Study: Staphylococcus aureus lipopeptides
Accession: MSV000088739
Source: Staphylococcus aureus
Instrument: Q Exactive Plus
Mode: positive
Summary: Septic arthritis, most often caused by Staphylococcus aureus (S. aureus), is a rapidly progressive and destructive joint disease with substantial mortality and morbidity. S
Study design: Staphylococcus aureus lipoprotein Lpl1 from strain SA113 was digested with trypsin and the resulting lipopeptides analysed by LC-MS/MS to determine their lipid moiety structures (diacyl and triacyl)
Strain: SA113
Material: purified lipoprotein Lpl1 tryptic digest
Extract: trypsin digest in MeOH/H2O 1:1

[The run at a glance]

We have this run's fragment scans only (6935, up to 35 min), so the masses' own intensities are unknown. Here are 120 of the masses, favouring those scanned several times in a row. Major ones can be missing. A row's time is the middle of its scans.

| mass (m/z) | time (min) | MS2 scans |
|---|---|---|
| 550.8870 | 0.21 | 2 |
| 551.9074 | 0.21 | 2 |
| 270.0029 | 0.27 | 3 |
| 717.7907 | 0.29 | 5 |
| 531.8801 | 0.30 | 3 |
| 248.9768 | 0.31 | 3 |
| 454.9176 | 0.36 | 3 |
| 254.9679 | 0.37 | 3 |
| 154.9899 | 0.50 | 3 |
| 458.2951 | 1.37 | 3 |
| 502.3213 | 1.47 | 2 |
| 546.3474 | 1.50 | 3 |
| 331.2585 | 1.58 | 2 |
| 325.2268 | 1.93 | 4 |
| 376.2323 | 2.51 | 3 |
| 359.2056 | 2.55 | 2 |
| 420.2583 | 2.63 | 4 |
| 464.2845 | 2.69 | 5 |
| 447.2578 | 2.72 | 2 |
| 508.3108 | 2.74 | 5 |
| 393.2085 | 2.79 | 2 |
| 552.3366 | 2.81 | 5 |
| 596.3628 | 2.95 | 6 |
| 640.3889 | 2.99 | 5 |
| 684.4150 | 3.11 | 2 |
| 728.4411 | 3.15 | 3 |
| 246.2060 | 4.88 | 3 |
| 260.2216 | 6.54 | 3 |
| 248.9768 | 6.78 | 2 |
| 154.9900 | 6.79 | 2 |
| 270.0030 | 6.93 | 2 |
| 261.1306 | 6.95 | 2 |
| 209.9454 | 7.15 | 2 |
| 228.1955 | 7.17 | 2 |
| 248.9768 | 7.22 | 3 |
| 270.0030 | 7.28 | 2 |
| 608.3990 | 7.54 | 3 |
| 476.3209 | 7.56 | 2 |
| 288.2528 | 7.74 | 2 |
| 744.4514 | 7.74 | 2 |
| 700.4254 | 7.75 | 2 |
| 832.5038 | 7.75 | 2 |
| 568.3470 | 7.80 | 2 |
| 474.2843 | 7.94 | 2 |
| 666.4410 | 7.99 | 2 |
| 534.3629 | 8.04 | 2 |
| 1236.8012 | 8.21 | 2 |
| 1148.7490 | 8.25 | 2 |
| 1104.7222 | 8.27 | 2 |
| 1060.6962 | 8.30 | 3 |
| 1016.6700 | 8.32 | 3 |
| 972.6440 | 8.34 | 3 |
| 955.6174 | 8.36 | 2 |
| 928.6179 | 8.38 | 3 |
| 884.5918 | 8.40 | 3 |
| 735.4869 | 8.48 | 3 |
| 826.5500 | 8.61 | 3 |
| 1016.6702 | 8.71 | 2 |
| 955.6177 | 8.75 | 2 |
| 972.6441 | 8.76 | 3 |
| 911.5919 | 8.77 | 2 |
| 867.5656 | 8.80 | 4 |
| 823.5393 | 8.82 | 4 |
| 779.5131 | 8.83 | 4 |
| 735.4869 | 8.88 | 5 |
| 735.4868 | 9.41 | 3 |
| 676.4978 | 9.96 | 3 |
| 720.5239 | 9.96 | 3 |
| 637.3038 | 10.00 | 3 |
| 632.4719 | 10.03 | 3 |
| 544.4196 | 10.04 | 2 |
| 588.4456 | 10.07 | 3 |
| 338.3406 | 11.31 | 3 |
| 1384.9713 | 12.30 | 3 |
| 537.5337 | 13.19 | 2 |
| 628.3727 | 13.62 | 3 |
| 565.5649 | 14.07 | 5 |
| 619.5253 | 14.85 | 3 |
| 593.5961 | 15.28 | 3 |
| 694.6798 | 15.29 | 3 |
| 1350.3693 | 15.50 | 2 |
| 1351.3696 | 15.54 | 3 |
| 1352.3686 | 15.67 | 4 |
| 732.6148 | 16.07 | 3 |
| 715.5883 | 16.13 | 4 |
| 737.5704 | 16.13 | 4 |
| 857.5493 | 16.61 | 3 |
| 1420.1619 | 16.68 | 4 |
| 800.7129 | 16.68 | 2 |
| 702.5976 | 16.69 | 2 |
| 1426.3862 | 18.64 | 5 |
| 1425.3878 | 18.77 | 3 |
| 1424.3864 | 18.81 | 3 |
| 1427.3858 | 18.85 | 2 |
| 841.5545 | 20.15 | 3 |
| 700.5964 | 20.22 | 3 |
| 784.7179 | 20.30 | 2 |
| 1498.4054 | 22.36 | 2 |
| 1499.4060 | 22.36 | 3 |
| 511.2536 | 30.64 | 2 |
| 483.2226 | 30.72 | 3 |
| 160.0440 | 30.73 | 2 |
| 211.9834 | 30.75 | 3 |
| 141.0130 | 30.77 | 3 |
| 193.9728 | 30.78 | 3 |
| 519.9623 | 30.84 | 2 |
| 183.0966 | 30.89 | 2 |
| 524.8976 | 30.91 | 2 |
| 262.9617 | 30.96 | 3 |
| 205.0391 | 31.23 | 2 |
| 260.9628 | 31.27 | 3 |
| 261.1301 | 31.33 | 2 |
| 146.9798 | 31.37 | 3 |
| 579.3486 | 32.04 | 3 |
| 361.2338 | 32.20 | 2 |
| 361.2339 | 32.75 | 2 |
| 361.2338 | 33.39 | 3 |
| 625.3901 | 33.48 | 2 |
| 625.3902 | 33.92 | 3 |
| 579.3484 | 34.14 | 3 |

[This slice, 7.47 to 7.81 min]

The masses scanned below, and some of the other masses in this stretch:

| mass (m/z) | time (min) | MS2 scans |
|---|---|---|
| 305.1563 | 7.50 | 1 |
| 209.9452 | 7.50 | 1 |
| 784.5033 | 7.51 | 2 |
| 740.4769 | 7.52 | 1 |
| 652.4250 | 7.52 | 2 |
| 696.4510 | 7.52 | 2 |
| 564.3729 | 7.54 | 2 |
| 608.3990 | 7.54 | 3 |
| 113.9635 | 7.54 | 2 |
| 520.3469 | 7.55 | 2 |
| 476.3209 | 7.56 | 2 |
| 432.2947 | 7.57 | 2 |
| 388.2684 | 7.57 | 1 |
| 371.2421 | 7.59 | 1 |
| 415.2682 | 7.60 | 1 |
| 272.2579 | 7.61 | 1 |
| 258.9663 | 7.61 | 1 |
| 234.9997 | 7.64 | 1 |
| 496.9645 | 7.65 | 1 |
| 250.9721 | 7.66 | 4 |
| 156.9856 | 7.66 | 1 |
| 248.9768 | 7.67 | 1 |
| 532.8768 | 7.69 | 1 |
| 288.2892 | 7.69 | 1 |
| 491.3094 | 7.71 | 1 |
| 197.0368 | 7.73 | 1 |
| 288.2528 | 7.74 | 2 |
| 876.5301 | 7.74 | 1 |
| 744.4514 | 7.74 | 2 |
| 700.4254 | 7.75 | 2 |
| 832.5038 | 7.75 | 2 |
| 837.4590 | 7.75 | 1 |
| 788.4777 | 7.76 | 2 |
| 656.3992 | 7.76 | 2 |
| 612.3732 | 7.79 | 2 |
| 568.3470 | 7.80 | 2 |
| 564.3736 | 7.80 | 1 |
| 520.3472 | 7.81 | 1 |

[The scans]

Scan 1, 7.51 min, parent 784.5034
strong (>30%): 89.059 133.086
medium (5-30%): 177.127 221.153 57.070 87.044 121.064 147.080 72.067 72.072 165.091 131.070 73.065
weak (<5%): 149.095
Small ions: 165.091 C10H13O2+, 133.086 C6H13O3+, 131.070 C6H11O3+, 121.064 C8H9O+, 89.059 C4H9O2+, 87.044 C4H7O2+, 73.065 C4H9O+, 57.070 C4H9+. No formula scored well. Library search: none.

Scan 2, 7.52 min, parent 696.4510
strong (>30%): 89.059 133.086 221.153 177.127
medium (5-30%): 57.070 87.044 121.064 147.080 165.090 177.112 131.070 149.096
Likely formula C34H62O13 ([M+NH4]+, ion C34H66NO13+). (p = 0.97).
Fragment ions: 57.070 C4H9+ | 87.044 C4H7O2+ | 89.059 C4H9O2+ | 121.064 C8H9O+ | 131.070 C6H11O3+ | 133.086 C6H13O3+ | 147.080 C10H11O+ | 149.096 C10H13O+ | 165.090 C10H13O2+ | 177.112 C8H17O4+ | 177.127 C12H17O+ | 221.153 C14H21O2+
Ranked candidates for C34H62O13 [M+NH4]+: CC(C)(C)c1ccc(OCCOCCOCCOCCOCCOCCOCCOCCOCCOCCOCCOCCO)cc1 (in silico): 0.19 | Cc1ccc(C(C)C)c(OCCOCCOCCOCCOCCOCCOCCOCCOCCOCCOCCOCCO)c1: 0.04 | not listed: 0.77

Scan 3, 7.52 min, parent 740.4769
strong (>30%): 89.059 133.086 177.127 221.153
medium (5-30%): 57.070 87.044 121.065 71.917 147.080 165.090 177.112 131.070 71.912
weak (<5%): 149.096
Likely formula C36H66O14 ([M+NH4]+, ion C36H70NO14+). (p = 0.94).
Fragment ions: 57.070 C4H9+ | 87.044 C4H7O2+ | 89.059 C4H9O2+ | 121.065 C8H9O+ | 131.070 C6H11O3+ | 133.086 C6H13O3+ | 147.080 C10H11O+ | 149.096 C10H13O+ | 165.090 C10H13O2+ | 177.112 C8H17O4+ | 177.127 C12H17O+ | 221.153 C14H21O2+
Ranked candidates for C36H66O14 [M+NH4]+: CC(C)(C)c1ccc(OCCOCCOCCOCCOCCOCCOCCOCCOCCOCCOCCOCCOCCO)cc1 (in silico): 0.16 | CCCCc1ccc(OCCOCCOCCOCCOCCOCCOCCOCCOCCOCCOCCOCCOCCO)cc1: 0.07 | not listed: 0.77

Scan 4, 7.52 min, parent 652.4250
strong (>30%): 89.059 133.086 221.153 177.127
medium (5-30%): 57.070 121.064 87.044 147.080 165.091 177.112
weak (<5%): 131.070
Likely formula C32H58O12 ([M+NH4]+, ion C32H62NO12+). (p = 0.97).
Fragment ions: 57.070 C4H9+ | 87.044 C4H7O2+ | 89.059 C4H9O2+ | 121.064 C8H9O+ | 131.070 C6H11O3+ | 133.086 C6H13O3+ | 147.080 C10H11O+ | 165.091 C10H13O2+ | 177.112 C8H17O4+ | 177.127 C12H17O+ | 221.153 C14H21O2+
Ranked candidates for C32H58O12 [M+NH4]+: CC(C)(C)c1ccc(OCCOCCOCCOCCOCCOCCOCCOCCOCCOCCOCCO)cc1 (in silico): 0.22 | not listed: 0.78

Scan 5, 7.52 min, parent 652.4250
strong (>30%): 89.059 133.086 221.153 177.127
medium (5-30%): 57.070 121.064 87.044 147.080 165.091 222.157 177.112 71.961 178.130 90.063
Likely formula C32H58O12 ([M+NH4]+, ion C32H62NO12+). (p = 0.96).
Fragment ions: 57.070 C4H9+ | 87.044 C4H7O2+ | 89.059 C4H9O2+ | 121.064 C8H9O+ | 133.086 C6H13O3+ | 147.080 C10H11O+ | 165.091 C10H13O2+ | 177.112 C8H17O4+ | 177.127 C12H17O+ | 221.153 C14H21O2+
Ranked candidates for C32H58O12 [M+NH4]+: CC(C)(C)c1ccc(OCCOCCOCCOCCOCCOCCOCCOCCOCCOCCOCCO)cc1 (in silico): 0.22 | not listed: 0.78

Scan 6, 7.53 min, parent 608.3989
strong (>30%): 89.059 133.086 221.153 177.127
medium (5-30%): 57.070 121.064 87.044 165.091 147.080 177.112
[M+NH4]+ of C30H54O11; a weak lead is CCCCc1ccc(OCCOCCOCCOCCOCCOCCOCCOCCOCCOCCO)cc1 or something close to it. (p = 0.52).
Fragment ions: 57.070 C4H9+ | 87.044 C4H7O2+ | 89.059 C4H9O2+ | 121.064 C8H9O+ | 133.086 C6H13O3+ | 147.080 C10H11O+ | 165.091 C10H13O2+ | 177.112 C8H17O4+ | 177.127 C12H17O+ | 221.153 C14H21O2+
Ranked candidates for C30H54O11 [M+NH4]+: CCCCc1ccc(OCCOCCOCCOCCOCCOCCOCCOCCOCCOCCO)cc1: 0.24 | CC(C)(C)c1ccc(OCCOCCOCCOCCOCCOCCOCCOCCOCCOCCO)cc1 (in silico): 0.09 | not listed: 0.67

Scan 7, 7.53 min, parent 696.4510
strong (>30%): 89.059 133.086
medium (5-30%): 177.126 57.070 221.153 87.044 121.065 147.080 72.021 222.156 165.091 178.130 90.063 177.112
Likely formula C34H62O13 ([M+NH4]+, ion C34H66NO13+). (p = 0.96).
Fragment ions: 57.070 C4H9+ | 87.044 C4H7O2+ | 89.059 C4H9O2+ | 121.065 C8H9O+ | 133.086 C6H13O3+ | 147.080 C10H11O+ | 165.091 C10H13O2+ | 177.112 C8H17O4+ | 177.126 C12H17O+ | 221.153 C14H21O2+
Ranked candidates for C34H62O13 [M+NH4]+: CC(C)(C)c1ccc(OCCOCCOCCOCCOCCOCCOCCOCCOCCOCCOCCOCCO)cc1 (in silico): 0.19 | Cc1ccc(C(C)C)c(OCCOCCOCCOCCOCCOCCOCCOCCOCCOCCOCCOCCO)c1: 0.04 | not listed: 0.77

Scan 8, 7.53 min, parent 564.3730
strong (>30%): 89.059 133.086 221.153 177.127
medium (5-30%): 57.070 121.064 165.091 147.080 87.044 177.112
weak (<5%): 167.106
Likely formula C28H50O10 ([M+NH4]+, ion C28H54NO10+). (p = 0.98). Class: Benzene and substituted derivatives.
Fragment ions: 57.070 C4H9+ | 87.044 C4H7O2+ | 89.059 C4H9O2+ | 121.064 C8H9O+ | 133.086 C6H13O3+ | 147.080 C10H11O+ | 165.091 C10H13O2+ | 167.106 C10H15O2+ | 177.112 C8H17O4+ | 177.127 C12H17O+ | 221.153 C14H21O2+
Ranked candidates for C28H50O10 [M+NH4]+: CC(C)(C)c1ccc(OCCOCCOCCOCCOCCOCCOCCOCCOCCO)cc1 (in silico): 0.14 | not listed: 0.86

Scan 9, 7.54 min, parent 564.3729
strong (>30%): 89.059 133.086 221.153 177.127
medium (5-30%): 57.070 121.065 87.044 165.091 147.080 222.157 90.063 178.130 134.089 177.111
Likely formula C28H50O10 ([M+NH4]+, ion C28H54NO10+). (p = 0.96).
Fragment ions: 57.070 C4H9+ | 87.044 C4H7O2+ | 89.059 C4H9O2+ | 121.065 C8H9O+ | 133.086 C6H13O3+ | 147.080 C10H11O+ | 165.091 C10H13O2+ | 177.111 C8H17O4+ | 177.127 C12H17O+ | 221.153 C14H21O2+
Ranked candidates for C28H50O10 [M+NH4]+: CC(C)(C)c1ccc(OCCOCCOCCOCCOCCOCCOCCOCCOCCO)cc1 (in silico): 0.14 | not listed: 0.86

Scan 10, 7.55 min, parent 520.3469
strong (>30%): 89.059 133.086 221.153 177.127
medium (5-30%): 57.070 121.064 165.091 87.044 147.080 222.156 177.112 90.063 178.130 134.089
Likely formula C26H46O9 ([M+NH4]+, ion C26H50NO9+). (p = 0.97).
Fragment ions: 57.070 C4H9+ | 87.044 C4H7O2+ | 89.059 C4H9O2+ | 121.064 C8H9O+ | 133.086 C6H13O3+ | 147.080 C10H11O+ | 165.091 C10H13O2+ | 177.112 C8H17O4+ | 177.127 C12H17O+ | 221.153 C14H21O2+

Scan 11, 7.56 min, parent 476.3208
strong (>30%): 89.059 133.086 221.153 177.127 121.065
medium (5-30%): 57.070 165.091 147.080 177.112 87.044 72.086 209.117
Likely formula C24H42O8 ([M+NH4]+, ion C24H46NO8+). (p = 0.97).
Fragment ions: 57.070 C4H9+ | 87.044 C4H7O2+ | 89.059 C4H9O2+ | 121.065 C8H9O+ | 133.086 C6H13O3+ | 147.080 C10H11O+ | 165.091 C10H13O2+ | 177.112 C8H17O4+ | 177.127 C12H17O+ | 209.117 C12H17O3+ | 221.153 C14H21O2+
Ranked candidates for C24H42O8 [M+NH4]+: CC(C)(C)c1ccc(OCCOCCOCCOCCOCCOCCOCCO)cc1 (in silico): 0.12 | CCC(C)c1ccc(OCCOCCOCCOCCOCCOCCOCCO)cc1 (in silico): 0.03 | not listed: 0.85

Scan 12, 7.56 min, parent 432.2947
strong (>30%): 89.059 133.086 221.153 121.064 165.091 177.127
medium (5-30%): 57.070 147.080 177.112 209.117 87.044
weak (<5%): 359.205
Likely formula C22H38O7 ([M+NH4]+, ion C22H42NO7+). (p = 0.98).
Fragment ions: 57.070 C4H9+ | 87.044 C4H7O2+ | 89.059 C4H9O2+ | 121.064 C8H9O+ | 133.086 C6H13O3+ | 147.080 C10H11O+ | 165.091 C10H13O2+ | 177.112 C8H17O4+ | 177.127 C12H17O+ | 209.117 C12H17O3+ | 221.153 C14H21O2+ | 359.205 C18H31O7+ (loss of C4H11N)
Ranked candidates for C22H38O7 [M+NH4]+: CC(C)(C)c1ccc(OCCOCCOCCOCCOCCOCCO)cc1 (in silico): 0.13 | not listed: 0.87

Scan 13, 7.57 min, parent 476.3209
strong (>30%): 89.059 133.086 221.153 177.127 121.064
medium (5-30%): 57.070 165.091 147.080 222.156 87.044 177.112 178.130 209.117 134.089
Likely formula C24H42O8 ([M+NH4]+, ion C24H46NO8+). (p = 0.96).
Fragment ions: 57.070 C4H9+ | 87.044 C4H7O2+ | 89.059 C4H9O2+ | 121.064 C8H9O+ | 133.086 C6H13O3+ | 147.080 C10H11O+ | 165.091 C10H13O2+ | 177.112 C8H17O4+ | 177.127 C12H17O+ | 209.117 C12H17O3+ | 221.153 C14H21O2+
Ranked candidates for C24H42O8 [M+NH4]+: CC(C)(C)c1ccc(OCCOCCOCCOCCOCCOCCOCCO)cc1 (in silico): 0.12 | CCC(C)c1ccc(OCCOCCOCCOCCOCCOCCOCCO)cc1 (in silico): 0.03 | not listed: 0.85

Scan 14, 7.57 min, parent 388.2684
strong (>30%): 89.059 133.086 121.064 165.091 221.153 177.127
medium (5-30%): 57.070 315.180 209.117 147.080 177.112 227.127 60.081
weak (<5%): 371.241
Likely formula C20H34O6 ([M+NH4]+, ion C20H38NO6+). (p = 0.98).
Fragment ions: 57.070 C4H9+ | 89.059 C4H9O2+ | 121.064 C8H9O+ | 133.086 C6H13O3+ | 147.080 C10H11O+ | 165.091 C10H13O2+ | 177.112 C8H17O4+ | 177.127 C12H17O+ | 209.117 C12H17O3+ | 227.127 C12H19O4+ | 315.180 C16H27O6+ (loss of C4H11N) | 371.241 C20H35O6+ (loss of NH3)
Ranked candidates for C20H34O6 [M+NH4]+: CC(C)(C)c1ccc(OCCOCCOCCOCCOCCO)cc1 (in silico): 0.16 | not listed: 0.84

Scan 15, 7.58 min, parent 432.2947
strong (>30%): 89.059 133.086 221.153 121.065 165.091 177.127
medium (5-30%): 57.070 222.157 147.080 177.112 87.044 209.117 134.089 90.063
Likely formula C22H38O7 ([M+NH4]+, ion C22H42NO7+). (p = 0.96).
Fragment ions: 57.070 C4H9+ | 87.044 C4H7O2+ | 89.059 C4H9O2+ | 121.065 C8H9O+ | 133.086 C6H13O3+ | 147.080 C10H11O+ | 165.091 C10H13O2+ | 177.112 C8H17O4+ | 177.127 C12H17O+ | 209.117 C12H17O3+ | 221.153 C14H21O2+
Ranked candidates for C22H38O7 [M+NH4]+: CC(C)(C)c1ccc(OCCOCCOCCOCCOCCOCCO)cc1 (in silico): 0.13 | not listed: 0.87

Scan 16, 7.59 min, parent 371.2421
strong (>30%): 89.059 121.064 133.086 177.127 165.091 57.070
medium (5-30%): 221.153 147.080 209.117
Comes out with scan 14, and the two masses fit one molecule, C20H34O6, as [M+NH4]+ there and [M+H]+ here. That would make the ion C20H35O6+.
Fragment ions: 57.070 C4H9+ | 89.059 C4H9O2+ | 121.064 C8H9O+ | 133.086 C6H13O3+ | 147.080 C10H11O+ | 165.091 C10H13O2+ | 177.127 C12H17O+ | 209.117 C12H17O3+ | 221.153 C14H21O2+

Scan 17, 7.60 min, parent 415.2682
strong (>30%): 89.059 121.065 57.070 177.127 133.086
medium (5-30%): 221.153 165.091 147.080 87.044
Elutes with scan 12, and the two masses fit one molecule, C22H38O7, as [M+NH4]+ there and [M+H]+ here. That would make the ion C22H39O7+.
Fragment ions: 57.070 C4H9+ | 87.044 C4H7O2+ | 89.059 C4H9O2+ | 121.065 C8H9O+ | 133.086 C6H13O3+ | 147.080 C10H11O+ | 165.091 C10H13O2+ | 177.127 C12H17O+ | 221.153 C14H21O2+
Ranked candidates for C22H38O7 [M+H]+: CCCCOCCOCCOCCOCCOCCOCCOc1ccccc1: 0.14 | not listed: 0.86

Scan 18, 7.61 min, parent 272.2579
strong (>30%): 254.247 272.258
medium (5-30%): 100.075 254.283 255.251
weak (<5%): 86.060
Likely formula C16H33NO2 ([M+H]+, ion C16H34NO2+). (p = 0.80).
Fragment ions: 86.060 C4H8NO+ | 100.075 C5H10NO+ | 254.247 C16H32NO+ (loss of H2O) | 272.258 C16H34NO2+ precursor
Ranked candidates for C16H33NO2 [M+H]+: CCCCCCCCCCCCN1CCOC(O)C1 (in silico): 0.11 | not listed: 0.89

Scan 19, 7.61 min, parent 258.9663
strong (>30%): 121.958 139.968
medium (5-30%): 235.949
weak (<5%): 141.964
Likely inorganic or metal-containing ion. (p = 0.80)

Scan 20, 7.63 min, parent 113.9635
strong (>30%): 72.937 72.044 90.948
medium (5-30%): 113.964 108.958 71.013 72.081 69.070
Likely inorganic or metal-containing ion. (p = 0.80)

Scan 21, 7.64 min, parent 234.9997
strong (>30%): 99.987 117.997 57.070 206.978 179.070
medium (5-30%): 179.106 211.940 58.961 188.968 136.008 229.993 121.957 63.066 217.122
Likely inorganic or metal-containing ion. This scan alone may not settle the call. (p = 0.78)

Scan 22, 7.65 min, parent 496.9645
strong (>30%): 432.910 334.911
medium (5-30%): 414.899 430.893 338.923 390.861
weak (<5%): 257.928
Likely inorganic or metal-containing ion. (p = 0.80)

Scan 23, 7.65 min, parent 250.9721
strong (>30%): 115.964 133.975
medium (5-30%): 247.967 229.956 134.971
Likely inorganic or metal-containing ion. (p = 0.80)

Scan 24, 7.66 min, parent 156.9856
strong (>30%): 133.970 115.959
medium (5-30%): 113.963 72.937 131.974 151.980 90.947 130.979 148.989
Likely inorganic or metal-containing ion. (p = 0.80)

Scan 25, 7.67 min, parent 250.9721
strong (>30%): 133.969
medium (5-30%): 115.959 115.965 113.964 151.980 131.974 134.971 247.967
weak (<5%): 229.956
Likely inorganic or metal-containing ion. (p = 0.80)

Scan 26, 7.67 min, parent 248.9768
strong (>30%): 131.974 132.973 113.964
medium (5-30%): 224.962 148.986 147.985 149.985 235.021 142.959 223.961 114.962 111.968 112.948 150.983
Likely inorganic or metal-containing ion. (p = 0.80)

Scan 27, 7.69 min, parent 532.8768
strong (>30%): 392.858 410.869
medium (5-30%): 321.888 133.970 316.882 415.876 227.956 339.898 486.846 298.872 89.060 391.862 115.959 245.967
Likely inorganic or metal-containing ion. (p = 0.80)

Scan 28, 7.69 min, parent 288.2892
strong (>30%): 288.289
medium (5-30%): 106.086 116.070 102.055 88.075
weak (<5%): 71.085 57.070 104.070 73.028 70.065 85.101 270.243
Composition C17H38NO2+; not identified further. (p = 0.92).
Fragment ions: 57.070 C4H9+ | 71.085 C5H11+ | 73.028 C3H5O2+ | 85.101 C6H13+ | 288.289 C17H38NO2+ precursor

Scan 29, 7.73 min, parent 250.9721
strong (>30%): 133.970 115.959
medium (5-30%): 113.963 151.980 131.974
Likely inorganic or metal-containing ion. (p = 0.80)

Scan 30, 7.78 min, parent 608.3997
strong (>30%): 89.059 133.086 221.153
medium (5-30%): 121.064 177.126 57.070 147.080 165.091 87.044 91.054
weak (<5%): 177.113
[M+NH4]+ of C30H54O11; a weak lead is CCCCc1ccc(OCCOCCOCCOCCOCCOCCOCCOCCOCCOCCO)cc1 or something close to it. (p = 0.52). Class: Benzene and substituted derivatives.
Fragment ions: 57.070 C4H9+ | 87.044 C4H7O2+ | 89.059 C4H9O2+ | 91.054 C7H7+ | 121.064 C8H9O+ | 133.086 C6H13O3+ | 147.080 C10H11O+ | 165.091 C10H13O2+ | 177.126 C12H17O+ | 221.153 C14H21O2+
Ranked candidates for C30H54O11 [M+NH4]+: CCCCc1ccc(OCCOCCOCCOCCOCCOCCOCCOCCOCCOCCO)cc1: 0.24 | CC(C)(C)c1ccc(OCCOCCOCCOCCOCCOCCOCCOCCOCCOCCO)cc1 (in silico): 0.09 | not listed: 0.67

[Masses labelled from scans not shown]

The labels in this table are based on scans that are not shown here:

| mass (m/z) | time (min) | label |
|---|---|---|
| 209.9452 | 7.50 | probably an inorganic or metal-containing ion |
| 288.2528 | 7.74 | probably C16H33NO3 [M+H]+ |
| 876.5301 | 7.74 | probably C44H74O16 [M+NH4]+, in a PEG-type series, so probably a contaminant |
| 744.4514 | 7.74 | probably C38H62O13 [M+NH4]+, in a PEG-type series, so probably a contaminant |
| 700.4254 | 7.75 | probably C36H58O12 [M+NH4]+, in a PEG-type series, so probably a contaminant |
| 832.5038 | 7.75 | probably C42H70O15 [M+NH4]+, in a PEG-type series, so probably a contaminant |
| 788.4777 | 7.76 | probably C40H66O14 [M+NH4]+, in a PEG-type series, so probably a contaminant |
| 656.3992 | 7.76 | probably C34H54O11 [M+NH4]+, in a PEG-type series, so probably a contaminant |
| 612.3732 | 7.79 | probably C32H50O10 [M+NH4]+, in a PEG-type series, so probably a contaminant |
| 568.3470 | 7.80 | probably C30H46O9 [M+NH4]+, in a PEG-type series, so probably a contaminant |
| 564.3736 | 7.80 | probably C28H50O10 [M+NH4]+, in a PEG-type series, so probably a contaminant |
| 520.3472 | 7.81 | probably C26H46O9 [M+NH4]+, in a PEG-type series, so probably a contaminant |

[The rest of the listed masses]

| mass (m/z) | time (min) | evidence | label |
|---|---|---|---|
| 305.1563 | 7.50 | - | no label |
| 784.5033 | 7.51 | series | likely an ethoxylated polymer, one of a series with steps of C2H4O |
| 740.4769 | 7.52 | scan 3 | probably C36H66O14 [M+NH4]+, in a PEG-type series, so probably a contaminant |
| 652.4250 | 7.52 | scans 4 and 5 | probably C32H58O12 [M+NH4]+, in a PEG-type series, so probably a contaminant |
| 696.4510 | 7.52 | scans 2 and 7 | probably C34H62O13 [M+NH4]+, in a PEG-type series, so probably a contaminant |
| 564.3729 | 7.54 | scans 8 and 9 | probably C28H50O10 [M+NH4]+, in a PEG-type series, so probably a contaminant |
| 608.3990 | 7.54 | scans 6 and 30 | tentatively CCCCc1ccc(OCCOCCOCCOCCOCCOCCOCCOCCOCCOCCO)cc1 or an isomer, C30H54O11 [M+NH4]+, usually a lab contaminant |
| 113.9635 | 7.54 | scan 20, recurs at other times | probably an inorganic or metal-containing ion (perhaps background, or a peak's tail) |
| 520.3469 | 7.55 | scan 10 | probably C26H46O9 [M+NH4]+, in a PEG-type series, so probably a contaminant |
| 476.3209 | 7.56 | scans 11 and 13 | probably C24H42O8 [M+NH4]+, in a PEG-type series, so probably a contaminant |
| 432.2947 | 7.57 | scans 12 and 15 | probably C22H38O7 [M+NH4]+, in a PEG-type series, so probably a contaminant |
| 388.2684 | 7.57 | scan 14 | probably C20H34O6 [M+NH4]+, in a PEG-type series, so probably a contaminant |
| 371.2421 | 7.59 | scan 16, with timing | probably [M+H]+ of the molecule that gives 388.2684 (C20H34O6), in a PEG-type series, so probably a contaminant |
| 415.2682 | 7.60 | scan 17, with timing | probably [M+H]+ of the molecule that gives 432.2947 (C22H38O7), in a PEG-type series, so probably a contaminant |
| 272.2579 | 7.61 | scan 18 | probably C16H33NO2 [M+H]+ |
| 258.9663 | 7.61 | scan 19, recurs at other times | probably an inorganic or metal-containing ion (perhaps background, or a peak's tail) |
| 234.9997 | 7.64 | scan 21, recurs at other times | probably an inorganic or metal-containing ion (perhaps background, or a peak's tail) |
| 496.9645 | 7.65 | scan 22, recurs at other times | probably an inorganic or metal-containing ion (perhaps background, or a peak's tail) |
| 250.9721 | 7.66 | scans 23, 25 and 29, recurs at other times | probably an inorganic or metal-containing ion (perhaps background, or a peak's tail) |
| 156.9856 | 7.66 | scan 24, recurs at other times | probably an inorganic or metal-containing ion (perhaps background, or a peak's tail) |
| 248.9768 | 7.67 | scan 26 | probably an inorganic or metal-containing ion |
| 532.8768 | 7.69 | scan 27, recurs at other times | probably an inorganic or metal-containing ion (perhaps background, or a peak's tail) |
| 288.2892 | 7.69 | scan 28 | C17H38NO2+ |
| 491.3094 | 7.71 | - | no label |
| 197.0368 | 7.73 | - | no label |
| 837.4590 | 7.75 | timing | probably [M+Na]+ of the molecule that gives 832.5038 (C42H70O15), in a PEG-type series, so probably a contaminant |

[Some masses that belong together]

- At 7.57 min, 2 masses probably come from one molecule, C22H38O7, in a PEG-type series, so probably a contaminant: 432.2947 [M+NH4]+ and 415.2682 [M+H]+.
- At 7.57 min, 2 masses probably come from one molecule, C20H34O6, in a PEG-type series, so probably a contaminant: 388.2684 [M+NH4]+ and 371.2421 [M+H]+.
- At 7.75 min, 2 masses probably come from one molecule, C42H70O15, in a PEG-type series, so probably a contaminant: 832.5038 [M+NH4]+ and 837.4590 [M+Na]+.